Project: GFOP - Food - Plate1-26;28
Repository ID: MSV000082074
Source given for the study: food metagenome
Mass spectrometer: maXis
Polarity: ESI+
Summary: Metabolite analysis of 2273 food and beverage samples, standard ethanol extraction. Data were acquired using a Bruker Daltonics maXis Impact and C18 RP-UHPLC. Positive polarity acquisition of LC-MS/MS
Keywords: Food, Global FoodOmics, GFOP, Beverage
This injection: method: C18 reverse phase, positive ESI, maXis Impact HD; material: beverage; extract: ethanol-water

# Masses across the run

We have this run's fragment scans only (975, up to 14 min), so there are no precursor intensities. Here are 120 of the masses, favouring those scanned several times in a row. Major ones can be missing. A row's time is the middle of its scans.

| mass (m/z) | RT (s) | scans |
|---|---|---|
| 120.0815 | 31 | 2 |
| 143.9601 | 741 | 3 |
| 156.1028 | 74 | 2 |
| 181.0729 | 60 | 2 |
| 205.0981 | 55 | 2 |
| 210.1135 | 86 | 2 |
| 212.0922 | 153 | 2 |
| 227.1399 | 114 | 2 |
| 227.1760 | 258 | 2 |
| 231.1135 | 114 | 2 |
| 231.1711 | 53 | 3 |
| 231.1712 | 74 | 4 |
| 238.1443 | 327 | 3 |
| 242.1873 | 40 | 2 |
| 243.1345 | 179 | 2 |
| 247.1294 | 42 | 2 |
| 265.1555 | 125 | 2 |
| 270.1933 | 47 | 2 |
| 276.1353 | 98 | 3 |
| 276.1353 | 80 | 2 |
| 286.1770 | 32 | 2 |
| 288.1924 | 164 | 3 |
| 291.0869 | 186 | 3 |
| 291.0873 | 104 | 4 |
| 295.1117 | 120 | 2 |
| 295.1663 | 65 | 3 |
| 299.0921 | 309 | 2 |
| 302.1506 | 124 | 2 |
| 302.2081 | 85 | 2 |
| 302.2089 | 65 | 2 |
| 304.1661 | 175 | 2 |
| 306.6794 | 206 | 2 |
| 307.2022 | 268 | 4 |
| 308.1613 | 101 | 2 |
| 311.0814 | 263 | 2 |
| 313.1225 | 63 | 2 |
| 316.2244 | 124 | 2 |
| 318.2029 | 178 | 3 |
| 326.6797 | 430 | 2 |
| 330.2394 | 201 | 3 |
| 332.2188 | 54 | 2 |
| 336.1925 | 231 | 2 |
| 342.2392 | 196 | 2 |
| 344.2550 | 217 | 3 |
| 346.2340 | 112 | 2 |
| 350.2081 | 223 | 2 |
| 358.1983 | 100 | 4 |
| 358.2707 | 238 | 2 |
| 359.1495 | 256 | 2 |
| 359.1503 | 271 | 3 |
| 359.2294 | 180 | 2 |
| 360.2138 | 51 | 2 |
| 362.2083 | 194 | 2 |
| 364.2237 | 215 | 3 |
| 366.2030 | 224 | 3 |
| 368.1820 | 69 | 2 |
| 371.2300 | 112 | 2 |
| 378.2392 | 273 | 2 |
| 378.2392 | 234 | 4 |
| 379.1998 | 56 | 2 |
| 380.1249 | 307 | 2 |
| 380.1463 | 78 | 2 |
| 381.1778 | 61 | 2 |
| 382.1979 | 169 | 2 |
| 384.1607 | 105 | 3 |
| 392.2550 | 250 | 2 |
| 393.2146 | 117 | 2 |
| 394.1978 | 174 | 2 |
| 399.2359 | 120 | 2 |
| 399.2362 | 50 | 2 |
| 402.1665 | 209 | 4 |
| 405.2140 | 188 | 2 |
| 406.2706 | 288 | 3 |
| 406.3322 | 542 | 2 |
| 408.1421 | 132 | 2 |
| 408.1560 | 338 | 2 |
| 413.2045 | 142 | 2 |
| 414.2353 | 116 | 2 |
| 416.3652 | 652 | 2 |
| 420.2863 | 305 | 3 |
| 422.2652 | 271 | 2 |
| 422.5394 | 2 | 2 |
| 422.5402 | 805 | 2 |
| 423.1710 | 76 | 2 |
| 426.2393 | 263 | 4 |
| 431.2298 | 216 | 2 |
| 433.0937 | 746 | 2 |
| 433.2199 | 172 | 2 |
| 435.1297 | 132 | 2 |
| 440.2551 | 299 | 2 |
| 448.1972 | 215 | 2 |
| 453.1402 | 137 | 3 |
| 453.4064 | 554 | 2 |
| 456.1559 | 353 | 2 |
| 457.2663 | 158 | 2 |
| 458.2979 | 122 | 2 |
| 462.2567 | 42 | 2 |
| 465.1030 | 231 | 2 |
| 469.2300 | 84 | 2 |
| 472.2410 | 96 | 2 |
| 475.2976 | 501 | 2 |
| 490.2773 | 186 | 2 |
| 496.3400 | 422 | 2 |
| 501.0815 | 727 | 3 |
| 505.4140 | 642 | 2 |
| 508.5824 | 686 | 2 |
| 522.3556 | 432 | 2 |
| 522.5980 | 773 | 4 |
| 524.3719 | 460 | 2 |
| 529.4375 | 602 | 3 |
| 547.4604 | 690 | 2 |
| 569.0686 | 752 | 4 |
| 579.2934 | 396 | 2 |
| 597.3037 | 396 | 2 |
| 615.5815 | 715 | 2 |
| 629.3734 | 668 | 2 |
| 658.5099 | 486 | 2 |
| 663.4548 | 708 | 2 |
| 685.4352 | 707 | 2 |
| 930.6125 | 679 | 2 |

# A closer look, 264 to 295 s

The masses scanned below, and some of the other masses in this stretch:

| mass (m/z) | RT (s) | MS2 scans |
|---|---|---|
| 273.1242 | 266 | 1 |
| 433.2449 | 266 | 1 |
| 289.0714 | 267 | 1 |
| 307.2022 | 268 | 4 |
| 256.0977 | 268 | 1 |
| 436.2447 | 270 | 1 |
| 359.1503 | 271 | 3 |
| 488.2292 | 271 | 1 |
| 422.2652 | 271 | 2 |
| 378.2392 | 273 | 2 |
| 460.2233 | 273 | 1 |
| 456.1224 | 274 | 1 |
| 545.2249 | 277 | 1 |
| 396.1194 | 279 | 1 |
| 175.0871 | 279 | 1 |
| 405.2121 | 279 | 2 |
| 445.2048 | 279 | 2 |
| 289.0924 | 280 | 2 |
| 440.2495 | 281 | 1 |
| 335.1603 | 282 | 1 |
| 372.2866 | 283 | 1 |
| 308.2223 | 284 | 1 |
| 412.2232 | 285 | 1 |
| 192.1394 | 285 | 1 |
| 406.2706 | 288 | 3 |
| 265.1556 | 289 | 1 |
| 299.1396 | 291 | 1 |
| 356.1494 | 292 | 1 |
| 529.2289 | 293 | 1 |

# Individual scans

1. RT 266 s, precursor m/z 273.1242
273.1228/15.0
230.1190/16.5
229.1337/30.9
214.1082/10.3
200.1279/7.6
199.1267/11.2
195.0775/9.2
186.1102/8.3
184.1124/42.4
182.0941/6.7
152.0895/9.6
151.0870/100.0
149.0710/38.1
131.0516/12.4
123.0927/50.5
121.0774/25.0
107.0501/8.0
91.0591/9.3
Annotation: C15H17N2O3+; most likely C15H16N2O3 as [M+H]+. No structure assigned.
Chance of each structure for C15H16N2O3 [M+H]+:
  phenyl 2-(3,5,6-trimethylpyrazin-2-yl)oxyacetate, Cc1nc(C)c(OCC(=O)Oc2ccccc2)nc1C 0.21
  CC(C)C=c1[nH]c(=O)c(=Cc2ccc(O)cc2)[nH]c1=O 0.04
  something else 0.75
Peak formulas, by exact mass:
  107.0501 C7H7O+
  121.0774 C7H9N2+
  123.0927 C7H11N2+
  149.0710 C8H9N2O+
  151.0870 C8H11N2O+
  184.1124 C13H14N+ (loss of C2H3NO3)
  195.0775 C9H11N2O3+ (loss of C6H6)
  229.1337 C14H17N2O+ (loss of CO2)
  230.1190 C14H16NO2+ (loss of HNCO)
  273.1228 precursor

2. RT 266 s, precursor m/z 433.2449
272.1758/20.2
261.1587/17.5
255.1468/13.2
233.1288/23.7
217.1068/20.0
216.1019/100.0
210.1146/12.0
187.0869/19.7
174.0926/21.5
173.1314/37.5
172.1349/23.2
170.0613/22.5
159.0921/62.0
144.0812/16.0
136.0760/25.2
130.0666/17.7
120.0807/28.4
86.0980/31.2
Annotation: Small ions: 172.1349 C9H18NO2+, 159.0921 C10H11N2+, 144.0812 C10H10N+, 130.0666 C9H8N+. Often a marker: 159.0921 (tryptophan immonium), 130.0666 (indole methylene); isomers are possible.

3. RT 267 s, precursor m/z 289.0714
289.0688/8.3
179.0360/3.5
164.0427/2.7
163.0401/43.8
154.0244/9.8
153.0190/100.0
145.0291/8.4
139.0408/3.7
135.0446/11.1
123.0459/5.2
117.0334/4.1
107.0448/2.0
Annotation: C15H12O6, seen as [M+H]+. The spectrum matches Eriodictyol, O=C1CC(c2ccc(O)c(O)c2)Oc2cc(O)cc(O)c21 (MSI level 2). Could also be O=C1c2cc(O)cc(O)c2OCC1c1ccc(O)c(O)c1.
Peak formulas, by exact mass:
  117.0334 C8H5O+
  135.0446 C8H7O2+
  145.0291 C9H5O2+
  153.0190 C7H5O4+
  163.0401 C9H7O3+
  289.0688 precursor

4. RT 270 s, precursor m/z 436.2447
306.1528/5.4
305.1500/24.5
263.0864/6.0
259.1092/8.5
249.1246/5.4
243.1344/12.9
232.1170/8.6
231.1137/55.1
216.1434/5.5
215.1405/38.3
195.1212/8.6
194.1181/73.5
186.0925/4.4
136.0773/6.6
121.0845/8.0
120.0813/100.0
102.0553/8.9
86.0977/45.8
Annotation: C22H34N3O6+; most likely C22H33N3O6 as [M+H]+. No structure assigned.
Chance of each structure for C22H33N3O6 [M+H]+:
  CCOC(=O)C(Cc1ccccc1)NC(=O)C(CC(C)C)NC(=O)C(N)CCC(=O)O (in silico) 0.11
  something else 0.89
Peak formulas, by exact mass:
  86.0977 C5H12N+
  102.0553 C4H8NO2+
  136.0773 C8H10NO+
  186.0925 C12H12NO+
  194.1181 C11H16NO2+
  215.1405 C10H19N2O3+
  231.1137 C13H15N2O2+
  243.1344 C11H19N2O4+
  249.1246 C13H17N2O3+
  259.1092 C14H15N2O3+
  305.1500 C16H21N2O4+

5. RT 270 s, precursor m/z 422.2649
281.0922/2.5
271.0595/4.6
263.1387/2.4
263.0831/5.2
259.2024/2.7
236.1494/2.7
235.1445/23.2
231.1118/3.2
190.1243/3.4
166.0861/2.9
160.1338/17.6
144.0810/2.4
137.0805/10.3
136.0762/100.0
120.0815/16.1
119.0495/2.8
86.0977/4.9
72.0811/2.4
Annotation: C22H36N3O5+; most likely C22H35N3O5 as [M+H]+. No structure assigned. Likely class: Polypeptides.
Chance of each structure for C22H35N3O5 [M+H]+:
  CCOC(=O)C(CC(C)C)NC(=O)C(NC(=O)C(N)Cc1ccc(O)cc1)C(C)C (in silico) 0.12
  something else 0.88
Peak formulas, by exact mass:
  86.0977 C5H12N+
  136.0762 C8H10NO+
  160.1338 C8H18NO2+
  235.1445 C13H19N2O2+

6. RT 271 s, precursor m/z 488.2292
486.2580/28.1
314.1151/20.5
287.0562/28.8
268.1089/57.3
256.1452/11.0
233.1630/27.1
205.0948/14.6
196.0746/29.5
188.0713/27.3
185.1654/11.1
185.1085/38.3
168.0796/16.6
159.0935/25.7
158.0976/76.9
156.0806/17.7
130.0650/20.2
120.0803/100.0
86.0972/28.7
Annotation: Ion formula probably C27H30N5O4+. A better scan would help confirm this.
Chance of each structure for C27H29N5O4 [M+H]+:
  NC(Cc1c[nH]c2ccccc12)C(=O)N1CCCC1C(=O)NC(Cc1c[nH]c2ccccc12)C(=O)O 0.39
  something else 0.61
Peak formulas, by exact mass:
  86.0972 C5H12N+
  130.0650 C9H8N+
  156.0806 C11H10N+
  158.0976 C11H12N+
  168.0796 C9H12O3+•
  185.1085 C12H13N2+
  185.1654 C10H21N2O+
  188.0713 C11H10NO2+
  205.0948 C6H13N4O4+
  256.1452 C15H18N3O+
  268.1089 C15H14N3O2+
  314.1151 C16H16N3O4+

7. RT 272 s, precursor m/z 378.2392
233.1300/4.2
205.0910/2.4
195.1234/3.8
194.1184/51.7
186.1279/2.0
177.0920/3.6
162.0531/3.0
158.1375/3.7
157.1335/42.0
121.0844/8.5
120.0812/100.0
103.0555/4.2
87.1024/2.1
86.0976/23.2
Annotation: C20H32N3O4+; most likely C20H31N3O4 as [M+H]+. No structure assigned. Likely class: Polypeptides.
Chance of each structure for C20H31N3O4 [M+H]+:
  CCOC(=O)C(Cc1ccccc1)NC(=O)C(CC(C)C)NC(=O)C(C)N (in silico) 0.18
  CCOC(=O)C(Cc1ccccc1)NC(=O)C(NC(=O)C(C)N)C(C)CC (in silico) 0.06
  something else 0.76
Peak formulas, by exact mass:
  86.0976 C5H12N+
  103.0555 C8H7+
  157.1335 C8H17N2O+
  194.1184 C11H16NO2+
  233.1300 C13H17N2O2+

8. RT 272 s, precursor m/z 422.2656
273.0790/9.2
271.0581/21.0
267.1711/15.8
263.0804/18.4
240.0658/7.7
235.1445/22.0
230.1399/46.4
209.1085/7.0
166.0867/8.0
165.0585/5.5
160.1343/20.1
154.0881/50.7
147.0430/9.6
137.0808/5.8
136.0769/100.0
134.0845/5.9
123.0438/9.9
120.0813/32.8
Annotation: C22H36N3O5+; most likely C22H35N3O5 as [M+H]+. No structure assigned.
Peak formulas, by exact mass:
  123.0438 C7H7O2+
  136.0769 C8H10NO+
  160.1343 C8H18NO2+
  166.0867 C9H12NO2+
  209.1085 C14H13N2+
  230.1399 C11H20NO4+
  235.1445 C13H19N2O2+
  263.0804 C13H13NO5+•
  267.1711 C14H23N2O3+

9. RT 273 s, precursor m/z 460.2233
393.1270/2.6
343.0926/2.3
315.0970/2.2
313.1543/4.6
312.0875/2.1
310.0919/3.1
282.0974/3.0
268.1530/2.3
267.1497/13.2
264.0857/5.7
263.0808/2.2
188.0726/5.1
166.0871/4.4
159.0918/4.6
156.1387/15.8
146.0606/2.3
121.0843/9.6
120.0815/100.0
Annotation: Elutes with scan 5, and the two masses fit one molecule, C22H35N3O5, as [M+H]+ there and [M+K]+ here. Going by this scan only: [M+H]+ of C27H29N3O4; a weak lead is NC(Cc1ccccc1)C(=O)NC(Cc1ccccc1)C(=O)NC(Cc1ccccc1)C(=O)O or something close to it.
Peak formulas, by exact mass:
  156.1387 C9H18NO+
  159.0918 C10H11N2+
  166.0871 C9H12NO2+
  188.0726 C11H10NO2+
  267.1497 C17H19N2O+
  313.1543 C18H21N2O3+

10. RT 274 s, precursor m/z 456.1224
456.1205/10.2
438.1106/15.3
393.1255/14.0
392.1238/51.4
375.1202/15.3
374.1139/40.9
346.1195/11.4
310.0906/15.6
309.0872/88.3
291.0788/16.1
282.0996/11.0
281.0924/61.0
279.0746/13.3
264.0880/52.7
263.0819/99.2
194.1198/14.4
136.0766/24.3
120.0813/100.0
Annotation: Ion formula probably C22H22N3O6S+.
Peak formulas, by exact mass:
  136.0766 C8H10NO+
  263.0819 C16H11N2O2+
  264.0880 C13H14NO5+
  279.0746 C13H13NO6+•
  281.0924 C16H13N2O3+
  282.0996 C13H16NO6+
  291.0788 C17H11N2O3+
  309.0872 C17H13N2O4+
  346.1195 C20H16N3O3+
  374.1139 C21H16N3O4+
  392.1238 C21H18N3O5+ (loss of CH4OS)
  456.1205 precursor

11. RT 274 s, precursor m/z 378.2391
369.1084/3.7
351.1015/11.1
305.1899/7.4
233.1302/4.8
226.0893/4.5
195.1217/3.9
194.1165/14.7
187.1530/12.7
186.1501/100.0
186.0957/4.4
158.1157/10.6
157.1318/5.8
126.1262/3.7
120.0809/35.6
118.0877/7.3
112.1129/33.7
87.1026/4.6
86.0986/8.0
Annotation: Ion formula probably C20H32N3O4+.
Chance of each structure for C20H31N3O4 [M+H]+:
  Phe-Leu-Val, CC(C)CC(NC(=O)C(N)Cc1ccccc1)C(=O)NC(C(=O)O)C(C)C 0.05
  Val-Phe-Leu, CC(C)CC(NC(=O)C(Cc1ccccc1)NC(=O)C(N)C(C)C)C(=O)O 0.04
  Leu-Phe-Val, CC(C)CC(N)C(=O)NC(Cc1ccccc1)C(=O)NC(C(=O)O)C(C)C 0.04
  something else 0.87
Peak formulas, by exact mass:
  112.1129 C7H14N+
  118.0877 C5H12NO2+
  186.1501 C10H20NO2+
  233.1302 C13H17N2O2+

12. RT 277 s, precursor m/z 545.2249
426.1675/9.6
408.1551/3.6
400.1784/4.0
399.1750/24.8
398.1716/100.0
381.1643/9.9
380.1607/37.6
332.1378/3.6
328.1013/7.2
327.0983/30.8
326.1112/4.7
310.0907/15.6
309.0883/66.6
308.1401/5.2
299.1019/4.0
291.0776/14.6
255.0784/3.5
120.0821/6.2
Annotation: Ion formula probably C25H37O13+. A better scan would help confirm this.

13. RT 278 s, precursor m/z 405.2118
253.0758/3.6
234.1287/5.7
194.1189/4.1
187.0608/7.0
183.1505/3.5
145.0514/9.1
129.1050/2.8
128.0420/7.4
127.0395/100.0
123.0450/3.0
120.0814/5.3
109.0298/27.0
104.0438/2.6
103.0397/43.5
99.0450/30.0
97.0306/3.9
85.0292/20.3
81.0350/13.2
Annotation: Ion formula probably C19H33O9+.
Peak formulas, by exact mass:
  85.0292 C4H5O2+
  99.0450 C5H7O2+
  103.0397 C4H7O3+
  109.0298 C6H5O2+
  127.0395 C6H7O3+
  187.0608 C8H11O5+

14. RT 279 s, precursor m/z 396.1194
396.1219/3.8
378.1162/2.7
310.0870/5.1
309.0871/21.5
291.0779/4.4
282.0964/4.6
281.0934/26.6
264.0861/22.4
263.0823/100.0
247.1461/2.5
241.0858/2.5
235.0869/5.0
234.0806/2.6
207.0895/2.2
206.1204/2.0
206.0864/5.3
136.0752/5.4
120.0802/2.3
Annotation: C20H18N3O6+; most likely C20H17N3O6 as [M+H]+. No structure assigned.
Chance of each structure for C20H17N3O6 [M+H]+:
  O=C(NC(CO)C(=O)O)c1cc2c([nH]c3ccccc32)c(-c2ccc(CO)o2)n1 (in silico) 0.20
  something else 0.80
Peak formulas, by exact mass:
  235.0869 C15H11N2O+
  263.0823 C16H11N2O2+
  281.0934 C16H13N2O3+
  291.0779 C17H11N2O3+
  309.0871 C17H13N2O4+ (loss of C3H5NO2)
  396.1219 precursor

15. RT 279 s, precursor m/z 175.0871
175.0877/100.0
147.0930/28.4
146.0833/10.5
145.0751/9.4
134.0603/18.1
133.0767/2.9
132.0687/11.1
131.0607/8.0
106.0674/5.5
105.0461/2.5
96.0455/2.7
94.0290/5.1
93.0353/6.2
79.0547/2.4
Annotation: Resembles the [M+H]+ spectrum of 1,7-dimethyl-1H-indole-3-carbaldehyde (Cc1cccc2c(C=O)cn(C)c12, m/z 174.0913); the precursor differs by +N -CH. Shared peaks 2, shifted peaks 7. So [M+H]+ of C10H10N2O. The link is tentative.
Peak formulas, by exact mass:
  79.0547 C6H7+ (loss of C4H4N2O)
  96.0455 C5H6NO+ (loss of C5H5N)
  105.0461 C6H5N2+ (loss of C4H6O)
  131.0607 C8H7N2+ (loss of C2H4O)
  132.0687 C8H8N2+•
  147.0930 C9H11N2+ (loss of CO)
  175.0877 precursor

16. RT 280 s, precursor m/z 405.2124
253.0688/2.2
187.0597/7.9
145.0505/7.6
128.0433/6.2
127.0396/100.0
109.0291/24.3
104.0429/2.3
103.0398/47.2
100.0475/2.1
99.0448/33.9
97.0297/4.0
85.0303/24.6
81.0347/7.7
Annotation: Ion formula probably C19H33O9+.
Peak formulas, by exact mass:
  81.0347 C5H5O+
  97.0297 C5H5O2+
  99.0448 C5H7O2+
  103.0398 C4H7O3+
  109.0291 C6H5O2+
  127.0396 C6H7O3+
  145.0505 C6H9O4+

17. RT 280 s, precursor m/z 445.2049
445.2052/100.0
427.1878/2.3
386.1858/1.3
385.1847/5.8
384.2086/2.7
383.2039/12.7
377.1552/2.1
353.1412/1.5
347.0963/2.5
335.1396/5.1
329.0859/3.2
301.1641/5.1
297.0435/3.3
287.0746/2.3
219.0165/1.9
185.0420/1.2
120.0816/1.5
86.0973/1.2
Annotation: Mass differences fit C2H4O2 to 385.1847. Small ions: 86.0973 C5H12N+.

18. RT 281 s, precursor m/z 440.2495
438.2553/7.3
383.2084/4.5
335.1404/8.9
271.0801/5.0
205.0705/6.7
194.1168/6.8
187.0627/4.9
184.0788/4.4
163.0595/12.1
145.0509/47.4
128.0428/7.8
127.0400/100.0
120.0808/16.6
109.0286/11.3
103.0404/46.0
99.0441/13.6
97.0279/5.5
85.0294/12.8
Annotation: C19H38NO10+; most likely C19H34O10 as [M+NH4]+. No structure assigned. Likely class: Saccharolipids.
Peak formulas, by exact mass:
  85.0294 C4H5O2+
  97.0279 C5H5O2+
  99.0441 C5H7O2+
  103.0404 C4H7O3+
  109.0286 C6H5O2+
  127.0400 C6H7O3+
  145.0509 C6H9O4+
  205.0705 C8H13O6+

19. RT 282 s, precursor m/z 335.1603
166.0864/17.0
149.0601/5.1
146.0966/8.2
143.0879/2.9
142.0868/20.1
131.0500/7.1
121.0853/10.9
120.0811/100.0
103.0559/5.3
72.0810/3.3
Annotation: C17H23N2O5+; most likely C17H22N2O5 as [M+H]+. No structure assigned.
Chance of each structure for C17H22N2O5 [M+H]+:
  CC(=O)C(=O)NC(C(=O)NC(Cc1ccccc1)C(=O)O)C(C)C (in silico) 0.20
  something else 0.80
Peak formulas, by exact mass:
  131.0500 C9H7O+
  142.0868 C7H12NO2+
  146.0966 C10H12N+
  149.0601 C9H9O2+
  166.0864 C9H12NO2+

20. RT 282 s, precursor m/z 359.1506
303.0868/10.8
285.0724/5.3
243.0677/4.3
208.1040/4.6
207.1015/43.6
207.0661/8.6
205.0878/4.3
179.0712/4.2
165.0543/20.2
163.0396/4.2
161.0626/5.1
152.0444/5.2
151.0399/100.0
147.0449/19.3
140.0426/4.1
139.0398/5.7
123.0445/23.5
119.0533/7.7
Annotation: C20H23O6+; most likely C20H22O6 as [M+H]+. No structure assigned.
Chance of each structure for C20H22O6 [M+H]+:
  8-Prenylcatechin, CC(C)=CCc1c(O)cc(O)c2c1OC(c1ccc(O)c(O)c1)C(O)C2 0.08
  6-Prenylcatechin, CC(C)=CCc1c(O)cc2c(c1O)CC(O)C(c1ccc(O)c(O)c1)O2 0.04
  something else 0.88
Peak formulas, by exact mass:
  123.0445 C7H7O2+
  139.0398 C7H7O3+
  147.0449 C9H7O2+
  151.0399 C8H7O3+
  163.0396 C9H7O3+
  179.0712 C10H11O3+
  205.0878 C12H13O3+
  207.0661 C11H11O4+
  207.1015 C12H15O3+
  243.0677 C14H11O4+
  303.0868 C16H15O6+ (loss of C4H8)

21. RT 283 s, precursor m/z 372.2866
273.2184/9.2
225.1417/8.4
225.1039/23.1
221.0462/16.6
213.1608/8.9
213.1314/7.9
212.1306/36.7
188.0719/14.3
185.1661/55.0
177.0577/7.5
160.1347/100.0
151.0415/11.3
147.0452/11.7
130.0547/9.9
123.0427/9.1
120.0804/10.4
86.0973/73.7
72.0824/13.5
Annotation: C19H38N3O4+; most likely C19H37N3O4 as [M+H]+. No structure assigned. Likely class: Polypeptides.
Peak formulas, by exact mass:
  86.0973 C5H12N+
  147.0452 C9H7O2+
  160.1347 C8H18NO2+
  185.1661 C10H21N2O+
  188.0719 C11H10NO2+
  213.1608 C11H21N2O2+
  273.2184 C14H29N2O3+ (loss of C5H9NO)

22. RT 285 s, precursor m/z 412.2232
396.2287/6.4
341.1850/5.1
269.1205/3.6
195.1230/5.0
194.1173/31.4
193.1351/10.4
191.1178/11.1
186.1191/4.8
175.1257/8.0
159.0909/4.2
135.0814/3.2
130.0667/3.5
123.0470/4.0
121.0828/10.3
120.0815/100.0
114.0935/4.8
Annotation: C23H30N3O4+; most likely C23H29N3O4 as [M+H]+. No structure assigned.
Chance of each structure for C23H29N3O4 [M+H]+:
  CCOC(=O)C(Cc1ccccc1)NC(=O)C(Cc1ccccc1)NC(=O)C(C)N (in silico) 0.16
  something else 0.84
Peak formulas, by exact mass:
  191.1178 C11H15N2O+
  193.1351 C11H17N2O+
  194.1173 C11H16NO2+

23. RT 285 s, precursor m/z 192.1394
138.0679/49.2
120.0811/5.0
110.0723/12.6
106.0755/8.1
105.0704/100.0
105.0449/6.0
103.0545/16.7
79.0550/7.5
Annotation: The ion is C12H18NO+.
Peak formulas, by exact mass:
  79.0550 C6H7+
  103.0545 C8H7+ (loss of C4H11NO)
  105.0704 C8H9+ (loss of C4H9NO)

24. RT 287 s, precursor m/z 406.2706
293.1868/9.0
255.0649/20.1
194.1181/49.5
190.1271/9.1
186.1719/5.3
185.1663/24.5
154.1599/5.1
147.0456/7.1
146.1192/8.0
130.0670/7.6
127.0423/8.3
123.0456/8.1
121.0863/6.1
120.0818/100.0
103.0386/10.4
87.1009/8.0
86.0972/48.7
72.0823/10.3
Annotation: C22H36N3O4+; most likely C22H35N3O4 as [M+H]+. No structure assigned.
Chance of each structure for C22H35N3O4 [M+H]+:
  CCOC(=O)C(Cc1ccccc1)NC(=O)C(NC(=O)C(N)CC(C)C)C(C)C (in silico) 0.16
  CCOC(=O)C(Cc1ccccc1)NC(=O)C(NC(=O)C(N)C(C)CC)C(C)C (in silico) 0.05
  something else 0.79
Peak formulas, by exact mass:
  86.0972 C5H12N+
  103.0386 C4H7O3+
  123.0456 C7H7O2+
  146.1192 C7H16NO2+
  147.0456 C9H7O2+
  154.1599 C10H20N+
  185.1663 C10H21N2O+
  194.1181 C11H16NO2+
  293.1868 C16H25N2O3+

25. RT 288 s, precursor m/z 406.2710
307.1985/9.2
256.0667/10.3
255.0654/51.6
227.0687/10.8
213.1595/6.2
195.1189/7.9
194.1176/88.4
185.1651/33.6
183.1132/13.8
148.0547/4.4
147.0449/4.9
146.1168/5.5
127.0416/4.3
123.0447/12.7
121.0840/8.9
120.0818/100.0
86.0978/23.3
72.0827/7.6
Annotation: C22H36N3O4+; most likely C22H35N3O4 as [M+H]+. No structure assigned.
Chance of each structure for C22H35N3O4 [M+H]+:
  CCOC(=O)C(Cc1ccccc1)NC(=O)C(NC(=O)C(N)CC(C)C)C(C)C (in silico) 0.16
  CCOC(=O)C(Cc1ccccc1)NC(=O)C(NC(=O)C(N)C(C)CC)C(C)C (in silico) 0.05
  something else 0.79
Peak formulas, by exact mass:
  86.0978 C5H12N+
  123.0447 C7H7O2+
  147.0449 C9H7O2+
  183.1132 C9H15N2O2+
  185.1651 C10H21N2O+
  194.1176 C11H16NO2+
  213.1595 C11H21N2O2+

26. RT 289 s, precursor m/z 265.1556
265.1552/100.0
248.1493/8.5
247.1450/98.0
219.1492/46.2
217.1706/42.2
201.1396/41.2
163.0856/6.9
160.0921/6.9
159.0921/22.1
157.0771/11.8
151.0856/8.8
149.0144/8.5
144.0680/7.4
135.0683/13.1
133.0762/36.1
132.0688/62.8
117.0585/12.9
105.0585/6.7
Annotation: C14H21N2O3+; most likely C14H20N2O3 as [M+H]+. No structure assigned. Likely class: Carboxylic acids and derivatives.
Peak formulas, by exact mass:
  117.0585 C8H7N+•
  132.0688 C8H8N2+•
  133.0762 C8H9N2+
  135.0683 C8H9NO+•
  159.0921 C10H11N2+
  201.1396 C13H17N2+ (loss of CH2O2 + H2O)
  219.1492 C13H19N2O+ (loss of CH2O2)
  247.1450 C14H19N2O2+ (loss of H2O)
  265.1552 precursor

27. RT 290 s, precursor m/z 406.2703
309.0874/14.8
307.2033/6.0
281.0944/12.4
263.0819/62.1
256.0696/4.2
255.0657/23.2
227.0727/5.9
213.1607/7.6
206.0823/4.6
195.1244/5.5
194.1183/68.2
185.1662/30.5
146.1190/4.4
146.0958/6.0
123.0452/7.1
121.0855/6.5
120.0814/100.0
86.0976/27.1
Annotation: C22H36N3O4+; most likely C22H35N3O4 as [M+H]+. No structure assigned.
Chance of each structure for C22H35N3O4 [M+H]+:
  CCOC(=O)C(Cc1ccccc1)NC(=O)C(NC(=O)C(N)CC(C)C)C(C)C (in silico) 0.16
  CCOC(=O)C(Cc1ccccc1)NC(=O)C(NC(=O)C(N)C(C)CC)C(C)C (in silico) 0.05
  something else 0.79
Peak formulas, by exact mass:
  86.0976 C5H12N+
  123.0452 C7H7O2+
  146.1190 C7H16NO2+
  185.1662 C10H21N2O+
  194.1183 C11H16NO2+
  206.0823 C11H12NO3+
  213.1607 C11H21N2O2+
  307.2033 C17H27N2O3+ (loss of C5H9NO)

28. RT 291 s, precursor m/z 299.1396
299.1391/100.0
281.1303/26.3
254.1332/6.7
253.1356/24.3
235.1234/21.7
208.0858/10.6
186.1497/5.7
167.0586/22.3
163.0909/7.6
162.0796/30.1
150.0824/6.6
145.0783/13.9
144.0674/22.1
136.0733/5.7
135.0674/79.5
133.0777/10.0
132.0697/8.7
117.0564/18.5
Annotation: The ion is C17H19N2O3+.
Peak formulas, by exact mass:
  132.0697 C8H8N2+•
  133.0777 C8H9N2+
  162.0796 C9H10N2O+•
  167.0586 C8H9NO3+•
  208.0858 C10H12N2O3+•
  235.1234 C16H15N2+ (loss of CH2O2 + H2O)
  253.1356 C16H17N2O+ (loss of CH2O2)
  281.1303 C17H17N2O2+ (loss of H2O)
  299.1391 precursor

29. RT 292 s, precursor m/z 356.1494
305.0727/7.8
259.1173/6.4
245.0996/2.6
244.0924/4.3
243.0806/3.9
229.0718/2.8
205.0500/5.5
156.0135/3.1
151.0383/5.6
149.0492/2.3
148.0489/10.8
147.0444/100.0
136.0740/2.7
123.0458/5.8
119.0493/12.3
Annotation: Ion formula probably C18H23NNaO5+. Another ion of the same compound would help confirm this.
Peak formulas, by exact mass:
  119.0493 C8H7O+
  147.0444 C9H7O2+
  151.0383 C6H8NaO3+
  205.0500 C11H9O4+

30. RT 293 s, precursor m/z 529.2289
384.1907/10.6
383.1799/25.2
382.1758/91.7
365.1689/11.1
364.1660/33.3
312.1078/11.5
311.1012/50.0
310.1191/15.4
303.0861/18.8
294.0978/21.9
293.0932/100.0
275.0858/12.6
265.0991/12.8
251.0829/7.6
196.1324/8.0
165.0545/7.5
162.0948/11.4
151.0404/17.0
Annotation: Unknown.

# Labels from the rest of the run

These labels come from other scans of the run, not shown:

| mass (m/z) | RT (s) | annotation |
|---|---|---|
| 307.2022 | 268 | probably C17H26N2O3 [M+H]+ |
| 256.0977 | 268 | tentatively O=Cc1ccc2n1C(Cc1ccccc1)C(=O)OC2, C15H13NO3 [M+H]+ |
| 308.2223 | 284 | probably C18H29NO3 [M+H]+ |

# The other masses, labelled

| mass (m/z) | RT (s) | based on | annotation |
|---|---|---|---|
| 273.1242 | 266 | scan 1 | probably C15H16N2O3 [M+H]+ |
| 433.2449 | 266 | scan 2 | unassigned |
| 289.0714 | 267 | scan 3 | putatively Eriodictyol or an isomer, C15H12O6 [M+H]+ |
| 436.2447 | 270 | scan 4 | probably C22H33N3O6 [M+H]+ |
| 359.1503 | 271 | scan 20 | probably C20H22O6 [M+H]+ |
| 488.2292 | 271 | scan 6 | tentatively C27H30N5O4+ |
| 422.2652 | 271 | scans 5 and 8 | probably C22H35N3O5 [M+H]+ |
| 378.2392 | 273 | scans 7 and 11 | probably C20H31N3O4 [M+H]+ |
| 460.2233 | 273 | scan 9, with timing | tentatively NC(Cc1ccccc1)C(=O)NC(Cc1ccccc1)C(=O)NC(Cc1ccccc1)C(=O)O or an isomer, C27H29N3O4 [M+H]+, though it may just be [M+K]+ of the molecule that gives 422.2652 (C22H35N3O5) |
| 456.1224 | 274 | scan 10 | tentatively C22H22N3O6S+ |
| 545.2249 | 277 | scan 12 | tentatively C25H37O13+ |
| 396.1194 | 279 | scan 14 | probably C20H17N3O6 [M+H]+ |
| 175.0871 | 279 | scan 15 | probably C10H10N2O [M+H]+ |
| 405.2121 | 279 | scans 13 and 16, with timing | probably [M+H-H2O]+ of the molecule that gives 440.2495 (C19H34O10) |
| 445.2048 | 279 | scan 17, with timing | probably [M+Na]+ of the molecule that gives 440.2495 (C19H34O10) |
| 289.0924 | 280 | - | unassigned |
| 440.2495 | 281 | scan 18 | probably C19H34O10 [M+NH4]+ |
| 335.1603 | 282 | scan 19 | probably C17H22N2O5 [M+H]+ |
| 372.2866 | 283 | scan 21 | probably C19H37N3O4 [M+H]+ |
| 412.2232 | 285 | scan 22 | probably C23H29N3O4 [M+H]+ |
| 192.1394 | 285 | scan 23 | C12H18NO+ |
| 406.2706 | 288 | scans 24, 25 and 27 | probably C22H35N3O4 [M+H]+ |
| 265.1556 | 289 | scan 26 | probably C14H20N2O3 [M+H]+ |
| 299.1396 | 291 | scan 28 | C17H19N2O3+ |
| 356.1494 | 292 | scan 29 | tentatively C18H23NNaO5+ |
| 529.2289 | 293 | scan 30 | unassigned |

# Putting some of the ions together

- At 281 s, 3 masses probably come from one molecule, C19H34O10: 440.2495 [M+NH4]+, 445.2048 [M+Na]+ and 405.2121 [M+H-H2O]+.